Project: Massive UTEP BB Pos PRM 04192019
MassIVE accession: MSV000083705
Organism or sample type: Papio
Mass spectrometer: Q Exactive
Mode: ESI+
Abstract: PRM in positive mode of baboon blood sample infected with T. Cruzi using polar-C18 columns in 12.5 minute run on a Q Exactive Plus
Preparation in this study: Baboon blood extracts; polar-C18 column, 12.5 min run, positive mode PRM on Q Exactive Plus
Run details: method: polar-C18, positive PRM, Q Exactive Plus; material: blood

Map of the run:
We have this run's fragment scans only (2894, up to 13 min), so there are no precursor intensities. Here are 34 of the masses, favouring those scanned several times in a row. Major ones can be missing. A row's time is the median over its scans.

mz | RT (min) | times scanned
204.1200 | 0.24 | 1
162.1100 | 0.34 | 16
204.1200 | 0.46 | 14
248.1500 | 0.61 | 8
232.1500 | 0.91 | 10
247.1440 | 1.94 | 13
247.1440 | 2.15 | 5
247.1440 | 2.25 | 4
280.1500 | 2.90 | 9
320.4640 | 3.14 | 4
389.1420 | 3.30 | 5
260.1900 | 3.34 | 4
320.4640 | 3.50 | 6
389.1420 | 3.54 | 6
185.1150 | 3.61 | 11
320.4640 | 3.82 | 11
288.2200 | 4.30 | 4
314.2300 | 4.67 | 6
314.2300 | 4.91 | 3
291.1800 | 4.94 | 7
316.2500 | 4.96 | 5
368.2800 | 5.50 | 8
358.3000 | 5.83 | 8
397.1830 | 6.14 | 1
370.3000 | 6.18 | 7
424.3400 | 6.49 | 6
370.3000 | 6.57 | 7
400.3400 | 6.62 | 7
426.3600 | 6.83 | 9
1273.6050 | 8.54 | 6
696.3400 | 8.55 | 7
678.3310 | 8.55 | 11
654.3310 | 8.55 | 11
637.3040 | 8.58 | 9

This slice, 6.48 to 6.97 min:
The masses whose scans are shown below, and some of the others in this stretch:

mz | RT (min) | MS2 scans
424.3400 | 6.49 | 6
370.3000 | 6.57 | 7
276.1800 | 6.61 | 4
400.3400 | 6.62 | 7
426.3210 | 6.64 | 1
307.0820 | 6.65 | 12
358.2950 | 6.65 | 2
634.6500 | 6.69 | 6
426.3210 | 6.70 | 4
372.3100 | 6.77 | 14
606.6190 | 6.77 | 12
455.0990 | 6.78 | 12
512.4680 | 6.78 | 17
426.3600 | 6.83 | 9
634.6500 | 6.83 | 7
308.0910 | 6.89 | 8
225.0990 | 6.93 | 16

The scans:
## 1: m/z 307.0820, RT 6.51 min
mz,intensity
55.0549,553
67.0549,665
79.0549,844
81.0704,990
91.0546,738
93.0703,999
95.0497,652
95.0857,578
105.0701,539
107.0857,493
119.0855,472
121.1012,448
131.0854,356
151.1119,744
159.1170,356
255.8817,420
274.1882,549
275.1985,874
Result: Tentative composition C15H15O7+. The call may need more than this one scan. Estimated probability 0.53.
Peak assignments:
  131.0854: C10H11+
  119.0855: C9H11+
  107.0857: C8H11+
  105.0701: C8H9+
  95.0857: C7H11+
  95.0497: C6H7O+
  93.0703: C7H9+
  91.0546: C7H7+
  81.0704: C6H9+
  79.0549: C6H7+
  67.0549: C5H7+
  55.0549: C4H7+

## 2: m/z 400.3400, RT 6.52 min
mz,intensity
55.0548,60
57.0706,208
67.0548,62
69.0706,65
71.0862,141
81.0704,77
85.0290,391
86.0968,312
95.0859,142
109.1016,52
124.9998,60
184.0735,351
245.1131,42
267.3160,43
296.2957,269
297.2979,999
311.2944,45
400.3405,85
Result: Fragments with one fitting formula: 109.1016 C8H13+, 95.0859 C7H11+, 86.0968 C5H12N+, 85.0290 C4H5O2+, 81.0704 C6H9+, 71.0862 C5H11+, 69.0706 C5H9+, 67.0548 C5H7+, 57.0706 C4H9+, 55.0548 C4H7+.

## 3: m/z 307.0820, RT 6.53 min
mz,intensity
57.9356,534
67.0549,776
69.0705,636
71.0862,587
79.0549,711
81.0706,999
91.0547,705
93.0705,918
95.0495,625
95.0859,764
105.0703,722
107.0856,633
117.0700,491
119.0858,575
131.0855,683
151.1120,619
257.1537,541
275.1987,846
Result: Tentative composition C15H15O7+. The call may need more than this one scan. Estimated probability 0.58.
Peak assignments:
  131.0855: C10H11+
  119.0858: C9H11+
  117.0700: C9H9+
  107.0856: C8H11+
  105.0703: C8H9+
  95.0859: C7H11+
  95.0495: C6H7O+
  93.0705: C7H9+
  91.0547: C7H7+
  81.0706: C6H9+
  79.0549: C6H7+
  69.0705: C5H9+
  67.0549: C5H7+

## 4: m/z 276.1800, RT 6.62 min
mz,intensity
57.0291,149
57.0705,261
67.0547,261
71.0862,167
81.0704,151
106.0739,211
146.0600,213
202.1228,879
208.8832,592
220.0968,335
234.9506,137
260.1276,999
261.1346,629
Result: Tentative composition C13H26NO5+. A better scan would help confirm this.

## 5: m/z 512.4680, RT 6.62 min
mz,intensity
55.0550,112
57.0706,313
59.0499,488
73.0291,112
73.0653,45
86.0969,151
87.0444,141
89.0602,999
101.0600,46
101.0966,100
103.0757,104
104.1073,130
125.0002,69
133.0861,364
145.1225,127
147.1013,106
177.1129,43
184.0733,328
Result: Fragments with one fitting formula: 104.1073 C5H14NO+, 89.0602 C4H9O2+, 87.0444 C4H7O2+, 86.0969 C5H12N+, 73.0291 C3H5O2+, 59.0499 C3H7O+, 57.0706 C4H9+, 55.0550 C4H7+. Often a marker: 89.0602 (polyethylene glycol unit); isomers are possible.

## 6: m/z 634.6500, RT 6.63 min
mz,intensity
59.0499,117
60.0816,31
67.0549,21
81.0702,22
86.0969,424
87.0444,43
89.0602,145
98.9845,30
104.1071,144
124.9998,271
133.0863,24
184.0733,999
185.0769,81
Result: Fragments with one fitting formula: 104.1071 C5H14NO+, 89.0602 C4H9O2+, 86.0969 C5H12N+, 59.0499 C3H7O+.

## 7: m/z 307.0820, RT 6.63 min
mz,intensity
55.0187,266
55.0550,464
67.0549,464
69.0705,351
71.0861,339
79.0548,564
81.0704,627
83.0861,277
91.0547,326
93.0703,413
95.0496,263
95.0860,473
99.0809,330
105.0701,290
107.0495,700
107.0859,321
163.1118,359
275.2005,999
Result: Fragments with one fitting formula: 107.0859 C8H11+, 105.0701 C8H9+, 95.0860 C7H11+, 93.0703 C7H9+, 91.0547 C7H7+, 83.0861 C6H11+, 81.0704 C6H9+, 79.0548 C6H7+, 71.0861 C5H11+, 69.0705 C5H9+, 67.0549 C5H7+, 55.0550 C4H7+, 55.0187 C3H3O+. Often a marker: 91.0547 (benzyl or tropylium); isomers are possible.

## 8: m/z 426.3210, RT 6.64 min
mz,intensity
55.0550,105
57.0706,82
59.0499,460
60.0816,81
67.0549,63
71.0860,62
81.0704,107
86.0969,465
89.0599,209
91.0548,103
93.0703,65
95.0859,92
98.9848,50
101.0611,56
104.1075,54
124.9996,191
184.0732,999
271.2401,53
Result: Fragments with one fitting formula: 104.1075 C5H14NO+, 101.0611 C5H9O2+, 95.0859 C7H11+, 93.0703 C7H9+, 91.0548 C7H7+, 89.0599 C4H9O2+, 86.0969 C5H12N+, 81.0704 C6H9+, 71.0860 C5H11+, 67.0549 C5H7+, 60.0816 C3H10N+, 59.0499 C3H7O+, 57.0706 C4H9+, 55.0550 C4H7+. Often a marker: 89.0599 (polyethylene glycol unit); isomers are possible.

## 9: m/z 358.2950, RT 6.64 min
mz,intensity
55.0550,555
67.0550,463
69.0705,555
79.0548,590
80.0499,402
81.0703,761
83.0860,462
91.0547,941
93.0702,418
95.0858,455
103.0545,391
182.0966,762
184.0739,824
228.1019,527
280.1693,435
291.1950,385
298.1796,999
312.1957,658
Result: Fragments with one fitting formula: 103.0545 C8H7+, 95.0858 C7H11+, 93.0702 C7H9+, 91.0547 C7H7+, 83.0860 C6H11+, 81.0703 C6H9+, 80.0499 C5H6N+, 79.0548 C6H7+, 69.0705 C5H9+, 67.0550 C5H7+, 55.0550 C4H7+. Often a marker: 91.0547 (benzyl or tropylium); isomers are possible.

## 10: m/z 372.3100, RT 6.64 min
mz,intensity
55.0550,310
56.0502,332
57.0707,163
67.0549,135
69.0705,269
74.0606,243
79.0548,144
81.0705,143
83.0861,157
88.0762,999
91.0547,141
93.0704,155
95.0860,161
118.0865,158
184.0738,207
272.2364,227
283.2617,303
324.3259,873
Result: Tentative composition C21H42NO4+. Estimated probability 0.65.
Peak assignments:
  283.2617: C18H35O2+ (C3H7NO2 lost)
  272.2364: C19H30N+
  118.0865: C5H12NO2+
  95.0860: C7H11+
  93.0704: C7H9+
  91.0547: C7H7+
  88.0762: C4H10NO+
  83.0861: C6H11+
  81.0705: C6H9+
  79.0548: C6H7+
  74.0606: C3H8NO+
  69.0705: C5H9+
  67.0549: C5H7+
  57.0707: C4H9+
  56.0502: C3H6N+
  55.0550: C4H7+

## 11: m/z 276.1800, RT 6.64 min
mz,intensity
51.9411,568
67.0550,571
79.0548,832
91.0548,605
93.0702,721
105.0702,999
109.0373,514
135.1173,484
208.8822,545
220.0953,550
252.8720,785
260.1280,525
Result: Tentative composition C13H26NO5+. A better scan would help confirm this. Estimated probability 0.79.
Peak assignments:
  135.1173: C10H15+
  105.0702: C8H9+
  93.0702: C7H9+
  91.0548: C7H7+
  79.0548: C6H7+
  67.0550: C5H7+

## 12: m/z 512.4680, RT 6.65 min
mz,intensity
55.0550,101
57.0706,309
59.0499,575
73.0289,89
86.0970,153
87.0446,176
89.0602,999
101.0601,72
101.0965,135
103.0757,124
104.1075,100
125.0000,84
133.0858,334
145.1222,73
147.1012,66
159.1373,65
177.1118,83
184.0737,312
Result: Fragments with one fitting formula: 104.1075 C5H14NO+, 89.0602 C4H9O2+, 87.0446 C4H7O2+, 86.0970 C5H12N+, 73.0289 C3H5O2+, 59.0499 C3H7O+, 57.0706 C4H9+, 55.0550 C4H7+. Often a marker: 89.0602 (polyethylene glycol unit); isomers are possible.

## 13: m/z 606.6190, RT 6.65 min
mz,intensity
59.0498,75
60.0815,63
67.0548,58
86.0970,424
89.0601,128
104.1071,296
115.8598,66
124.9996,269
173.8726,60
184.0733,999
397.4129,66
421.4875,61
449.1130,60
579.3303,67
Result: Fragments with one fitting formula: 104.1071 C5H14NO+, 89.0601 C4H9O2+, 86.0970 C5H12N+, 67.0548 C5H7+, 60.0815 C3H10N+, 59.0498 C3H7O+. Often a marker: 104.1071 (choline); isomers are possible.

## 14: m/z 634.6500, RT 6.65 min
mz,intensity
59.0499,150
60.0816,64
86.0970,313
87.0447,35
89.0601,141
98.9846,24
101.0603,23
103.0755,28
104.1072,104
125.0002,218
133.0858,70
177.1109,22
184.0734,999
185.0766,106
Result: Fragments with one fitting formula: 104.1072 C5H14NO+, 89.0601 C4H9O2+, 86.0970 C5H12N+, 60.0816 C3H10N+, 59.0499 C3H7O+.

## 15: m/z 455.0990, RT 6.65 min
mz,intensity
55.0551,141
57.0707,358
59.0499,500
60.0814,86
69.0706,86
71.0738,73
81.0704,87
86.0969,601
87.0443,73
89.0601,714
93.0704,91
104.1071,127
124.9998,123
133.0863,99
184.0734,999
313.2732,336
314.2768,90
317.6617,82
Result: Fragments with one fitting formula: 104.1071 C5H14NO+, 93.0704 C7H9+, 89.0601 C4H9O2+, 87.0443 C4H7O2+, 86.0969 C5H12N+, 81.0704 C6H9+, 69.0706 C5H9+, 60.0814 C3H10N+, 59.0499 C3H7O+, 57.0707 C4H9+, 55.0551 C4H7+. Often a marker: 89.0601 (polyethylene glycol unit); isomers are possible.

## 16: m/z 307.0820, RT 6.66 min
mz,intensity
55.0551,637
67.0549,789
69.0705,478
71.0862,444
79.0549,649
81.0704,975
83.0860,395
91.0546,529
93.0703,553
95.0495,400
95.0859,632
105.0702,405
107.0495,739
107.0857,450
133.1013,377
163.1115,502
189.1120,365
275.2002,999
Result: Fragments with one fitting formula: 107.0857 C8H11+, 105.0702 C8H9+, 95.0859 C7H11+, 93.0703 C7H9+, 91.0546 C7H7+, 83.0860 C6H11+, 81.0704 C6H9+, 79.0549 C6H7+, 71.0862 C5H11+, 69.0705 C5H9+, 67.0549 C5H7+, 55.0551 C4H7+. Often a marker: 91.0546 (benzyl or tropylium); isomers are possible.

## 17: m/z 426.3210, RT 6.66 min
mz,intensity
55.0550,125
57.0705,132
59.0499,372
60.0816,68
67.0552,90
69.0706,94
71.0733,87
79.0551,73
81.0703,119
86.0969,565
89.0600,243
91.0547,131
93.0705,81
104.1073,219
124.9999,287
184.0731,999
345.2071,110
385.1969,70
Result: Fragments with one fitting formula: 104.1073 C5H14NO+, 93.0705 C7H9+, 91.0547 C7H7+, 89.0600 C4H9O2+, 86.0969 C5H12N+, 81.0703 C6H9+, 79.0551 C6H7+, 69.0706 C5H9+, 67.0552 C5H7+, 60.0816 C3H10N+, 59.0499 C3H7O+, 57.0705 C4H9+, 55.0550 C4H7+. Often a marker: 104.1073 (choline), 89.0600 (polyethylene glycol unit); isomers are possible.

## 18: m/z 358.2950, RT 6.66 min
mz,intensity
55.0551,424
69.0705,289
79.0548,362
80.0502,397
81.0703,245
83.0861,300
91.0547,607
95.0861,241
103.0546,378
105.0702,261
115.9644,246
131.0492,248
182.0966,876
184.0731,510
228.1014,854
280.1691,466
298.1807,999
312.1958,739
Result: Fragments with one fitting formula: 105.0702 C8H9+, 103.0546 C8H7+, 95.0861 C7H11+, 91.0547 C7H7+, 83.0861 C6H11+, 81.0703 C6H9+, 80.0502 C5H6N+, 79.0548 C6H7+, 69.0705 C5H9+, 55.0551 C4H7+. Often a marker: 91.0547 (benzyl or tropylium); isomers are possible.

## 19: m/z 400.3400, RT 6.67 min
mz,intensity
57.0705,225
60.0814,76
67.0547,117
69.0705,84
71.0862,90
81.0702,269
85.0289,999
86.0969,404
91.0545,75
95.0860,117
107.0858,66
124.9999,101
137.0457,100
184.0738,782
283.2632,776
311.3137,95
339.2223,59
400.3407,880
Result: Fragments with one fitting formula: 107.0858 C8H11+, 95.0860 C7H11+, 91.0545 C7H7+, 86.0969 C5H12N+, 85.0289 C4H5O2+, 81.0702 C6H9+, 71.0862 C5H11+, 69.0705 C5H9+, 67.0547 C5H7+, 60.0814 C3H10N+, 57.0705 C4H9+. Often a marker: 85.0289 (the acylcarnitine marker); isomers are possible.

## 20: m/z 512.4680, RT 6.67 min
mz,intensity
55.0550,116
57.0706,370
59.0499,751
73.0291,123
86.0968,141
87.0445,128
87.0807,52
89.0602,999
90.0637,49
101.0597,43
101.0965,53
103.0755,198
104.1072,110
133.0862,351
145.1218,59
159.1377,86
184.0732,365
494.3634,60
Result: Fragments with one fitting formula: 104.1072 C5H14NO+, 89.0602 C4H9O2+, 87.0445 C4H7O2+, 86.0968 C5H12N+, 73.0291 C3H5O2+, 59.0499 C3H7O+, 57.0706 C4H9+, 55.0550 C4H7+. Often a marker: 89.0602 (polyethylene glycol unit); isomers are possible.

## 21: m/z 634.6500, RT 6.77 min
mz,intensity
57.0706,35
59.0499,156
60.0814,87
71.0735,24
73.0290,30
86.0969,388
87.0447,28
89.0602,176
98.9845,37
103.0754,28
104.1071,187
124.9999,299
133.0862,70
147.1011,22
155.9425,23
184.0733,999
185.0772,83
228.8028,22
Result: Fragments with one fitting formula: 104.1071 C5H14NO+, 89.0602 C4H9O2+, 86.0969 C5H12N+, 60.0814 C3H10N+, 59.0499 C3H7O+. Often a marker: 104.1071 (choline), 89.0602 (polyethylene glycol unit); isomers are possible.

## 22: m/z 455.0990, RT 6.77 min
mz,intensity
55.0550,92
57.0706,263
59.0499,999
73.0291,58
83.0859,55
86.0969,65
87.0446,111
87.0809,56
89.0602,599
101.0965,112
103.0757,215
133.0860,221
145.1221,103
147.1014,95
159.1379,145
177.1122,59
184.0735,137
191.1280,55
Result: Fragments with one fitting formula: 89.0602 C4H9O2+, 87.0446 C4H7O2+, 86.0969 C5H12N+, 83.0859 C6H11+, 73.0291 C3H5O2+, 59.0499 C3H7O+, 57.0706 C4H9+, 55.0550 C4H7+. Often a marker: 89.0602 (polyethylene glycol unit); isomers are possible. Candidate ion formulas, none certain: C23H19O10+, score 0.31.

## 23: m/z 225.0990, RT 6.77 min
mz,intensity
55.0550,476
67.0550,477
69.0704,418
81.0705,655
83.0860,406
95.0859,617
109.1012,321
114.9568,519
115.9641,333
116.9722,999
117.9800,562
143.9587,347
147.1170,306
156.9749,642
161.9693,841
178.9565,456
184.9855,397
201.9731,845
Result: Reads as inorganic or metal-containing ion. A better scan would help confirm this. Estimated probability 0.78.

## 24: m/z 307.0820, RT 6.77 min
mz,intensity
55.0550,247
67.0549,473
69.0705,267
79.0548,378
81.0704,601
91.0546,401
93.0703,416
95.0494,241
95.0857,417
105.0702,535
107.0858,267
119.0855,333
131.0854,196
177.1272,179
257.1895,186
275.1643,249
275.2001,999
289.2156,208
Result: Fragments with one fitting formula: 107.0858 C8H11+, 105.0702 C8H9+, 95.0857 C7H11+, 93.0703 C7H9+, 91.0546 C7H7+, 81.0704 C6H9+, 79.0548 C6H7+, 69.0705 C5H9+, 67.0549 C5H7+, 55.0550 C4H7+. Often a marker: 91.0546 (benzyl or tropylium); isomers are possible.

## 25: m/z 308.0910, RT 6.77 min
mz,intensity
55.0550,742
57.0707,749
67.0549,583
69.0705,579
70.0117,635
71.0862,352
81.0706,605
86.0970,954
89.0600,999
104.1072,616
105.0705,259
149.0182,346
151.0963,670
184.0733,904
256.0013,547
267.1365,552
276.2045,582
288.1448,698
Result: Fragments with one fitting formula: 105.0705 C8H9+, 104.1072 C5H14NO+, 89.0600 C4H9O2+, 86.0970 C5H12N+, 81.0706 C6H9+, 71.0862 C5H11+, 69.0705 C5H9+, 67.0549 C5H7+, 57.0707 C4H9+, 55.0550 C4H7+. Often a marker: 104.1072 (choline), 89.0600 (polyethylene glycol unit); isomers are possible. Candidate ion formulas, none certain: C18H14NO4+, score 0.38.

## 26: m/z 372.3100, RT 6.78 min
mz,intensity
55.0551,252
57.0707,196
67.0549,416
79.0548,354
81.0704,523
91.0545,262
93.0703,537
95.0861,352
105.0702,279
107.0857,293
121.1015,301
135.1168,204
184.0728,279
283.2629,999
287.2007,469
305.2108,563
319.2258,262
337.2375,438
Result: Ion C21H42NO4+, likely [M+NH4]+ of C21H38O4; structure open. Estimated probability 0.74.
Peak assignments:
  283.2629: C18H35O2+ (C3H7NO2 lost)
  135.1168: C10H15+
  121.1015: C9H13+
  107.0857: C8H11+
  105.0702: C8H9+
  95.0861: C7H11+
  93.0703: C7H9+
  91.0545: C7H7+
  81.0704: C6H9+
  79.0548: C6H7+
  67.0549: C5H7+
  57.0707: C4H9+
  55.0551: C4H7+

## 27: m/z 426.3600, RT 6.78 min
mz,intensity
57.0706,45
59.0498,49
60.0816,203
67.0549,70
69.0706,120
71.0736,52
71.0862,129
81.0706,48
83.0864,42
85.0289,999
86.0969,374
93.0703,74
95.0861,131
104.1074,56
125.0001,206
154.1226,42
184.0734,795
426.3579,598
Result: Fragments with one fitting formula: 104.1074 C5H14NO+, 95.0861 C7H11+, 93.0703 C7H9+, 86.0969 C5H12N+, 85.0289 C4H5O2+, 71.0862 C5H11+, 69.0706 C5H9+, 67.0549 C5H7+, 60.0816 C3H10N+. Often a marker: 85.0289 (the acylcarnitine marker); isomers are possible.

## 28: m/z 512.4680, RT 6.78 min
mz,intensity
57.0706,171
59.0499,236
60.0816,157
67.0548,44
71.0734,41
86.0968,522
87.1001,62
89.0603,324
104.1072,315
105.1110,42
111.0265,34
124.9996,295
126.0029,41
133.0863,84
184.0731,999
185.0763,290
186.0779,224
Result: Fragments with one fitting formula: 104.1072 C5H14NO+, 89.0603 C4H9O2+, 86.0968 C5H12N+, 60.0816 C3H10N+, 59.0499 C3H7O+, 57.0706 C4H9+. Often a marker: 104.1072 (choline), 89.0603 (polyethylene glycol unit); isomers are possible.

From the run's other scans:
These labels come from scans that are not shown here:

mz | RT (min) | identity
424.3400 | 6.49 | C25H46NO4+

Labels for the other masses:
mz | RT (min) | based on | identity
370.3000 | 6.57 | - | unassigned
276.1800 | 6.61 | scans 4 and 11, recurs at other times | tentatively C13H26NO5+ (perhaps background, or a peak's tail)
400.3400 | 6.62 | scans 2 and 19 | unassigned
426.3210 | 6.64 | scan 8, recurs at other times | unassigned (perhaps background, or a peak's tail)
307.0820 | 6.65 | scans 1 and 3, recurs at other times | tentatively C15H15O7+ (perhaps background, or a peak's tail)
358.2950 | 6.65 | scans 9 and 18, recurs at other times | unassigned (perhaps background, or a peak's tail)
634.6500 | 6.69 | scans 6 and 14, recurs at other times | unassigned (perhaps background, or a peak's tail)
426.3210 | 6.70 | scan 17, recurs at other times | unassigned (perhaps background, or a peak's tail)
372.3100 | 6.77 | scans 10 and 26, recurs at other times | probably C21H38O4 [M+NH4]+ (perhaps background, or a peak's tail)
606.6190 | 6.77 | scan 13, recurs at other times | unassigned (perhaps background, or a peak's tail)
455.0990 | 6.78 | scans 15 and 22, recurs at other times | unassigned (perhaps background, or a peak's tail)
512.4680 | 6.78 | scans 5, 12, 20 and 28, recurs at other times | unassigned (perhaps background, or a peak's tail)
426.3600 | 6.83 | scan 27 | unassigned
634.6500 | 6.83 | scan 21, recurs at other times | unassigned (perhaps background, or a peak's tail)
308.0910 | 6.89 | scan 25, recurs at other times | unassigned (perhaps background, or a peak's tail)
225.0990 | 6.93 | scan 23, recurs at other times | probably an inorganic or metal-containing ion (perhaps background, or a peak's tail)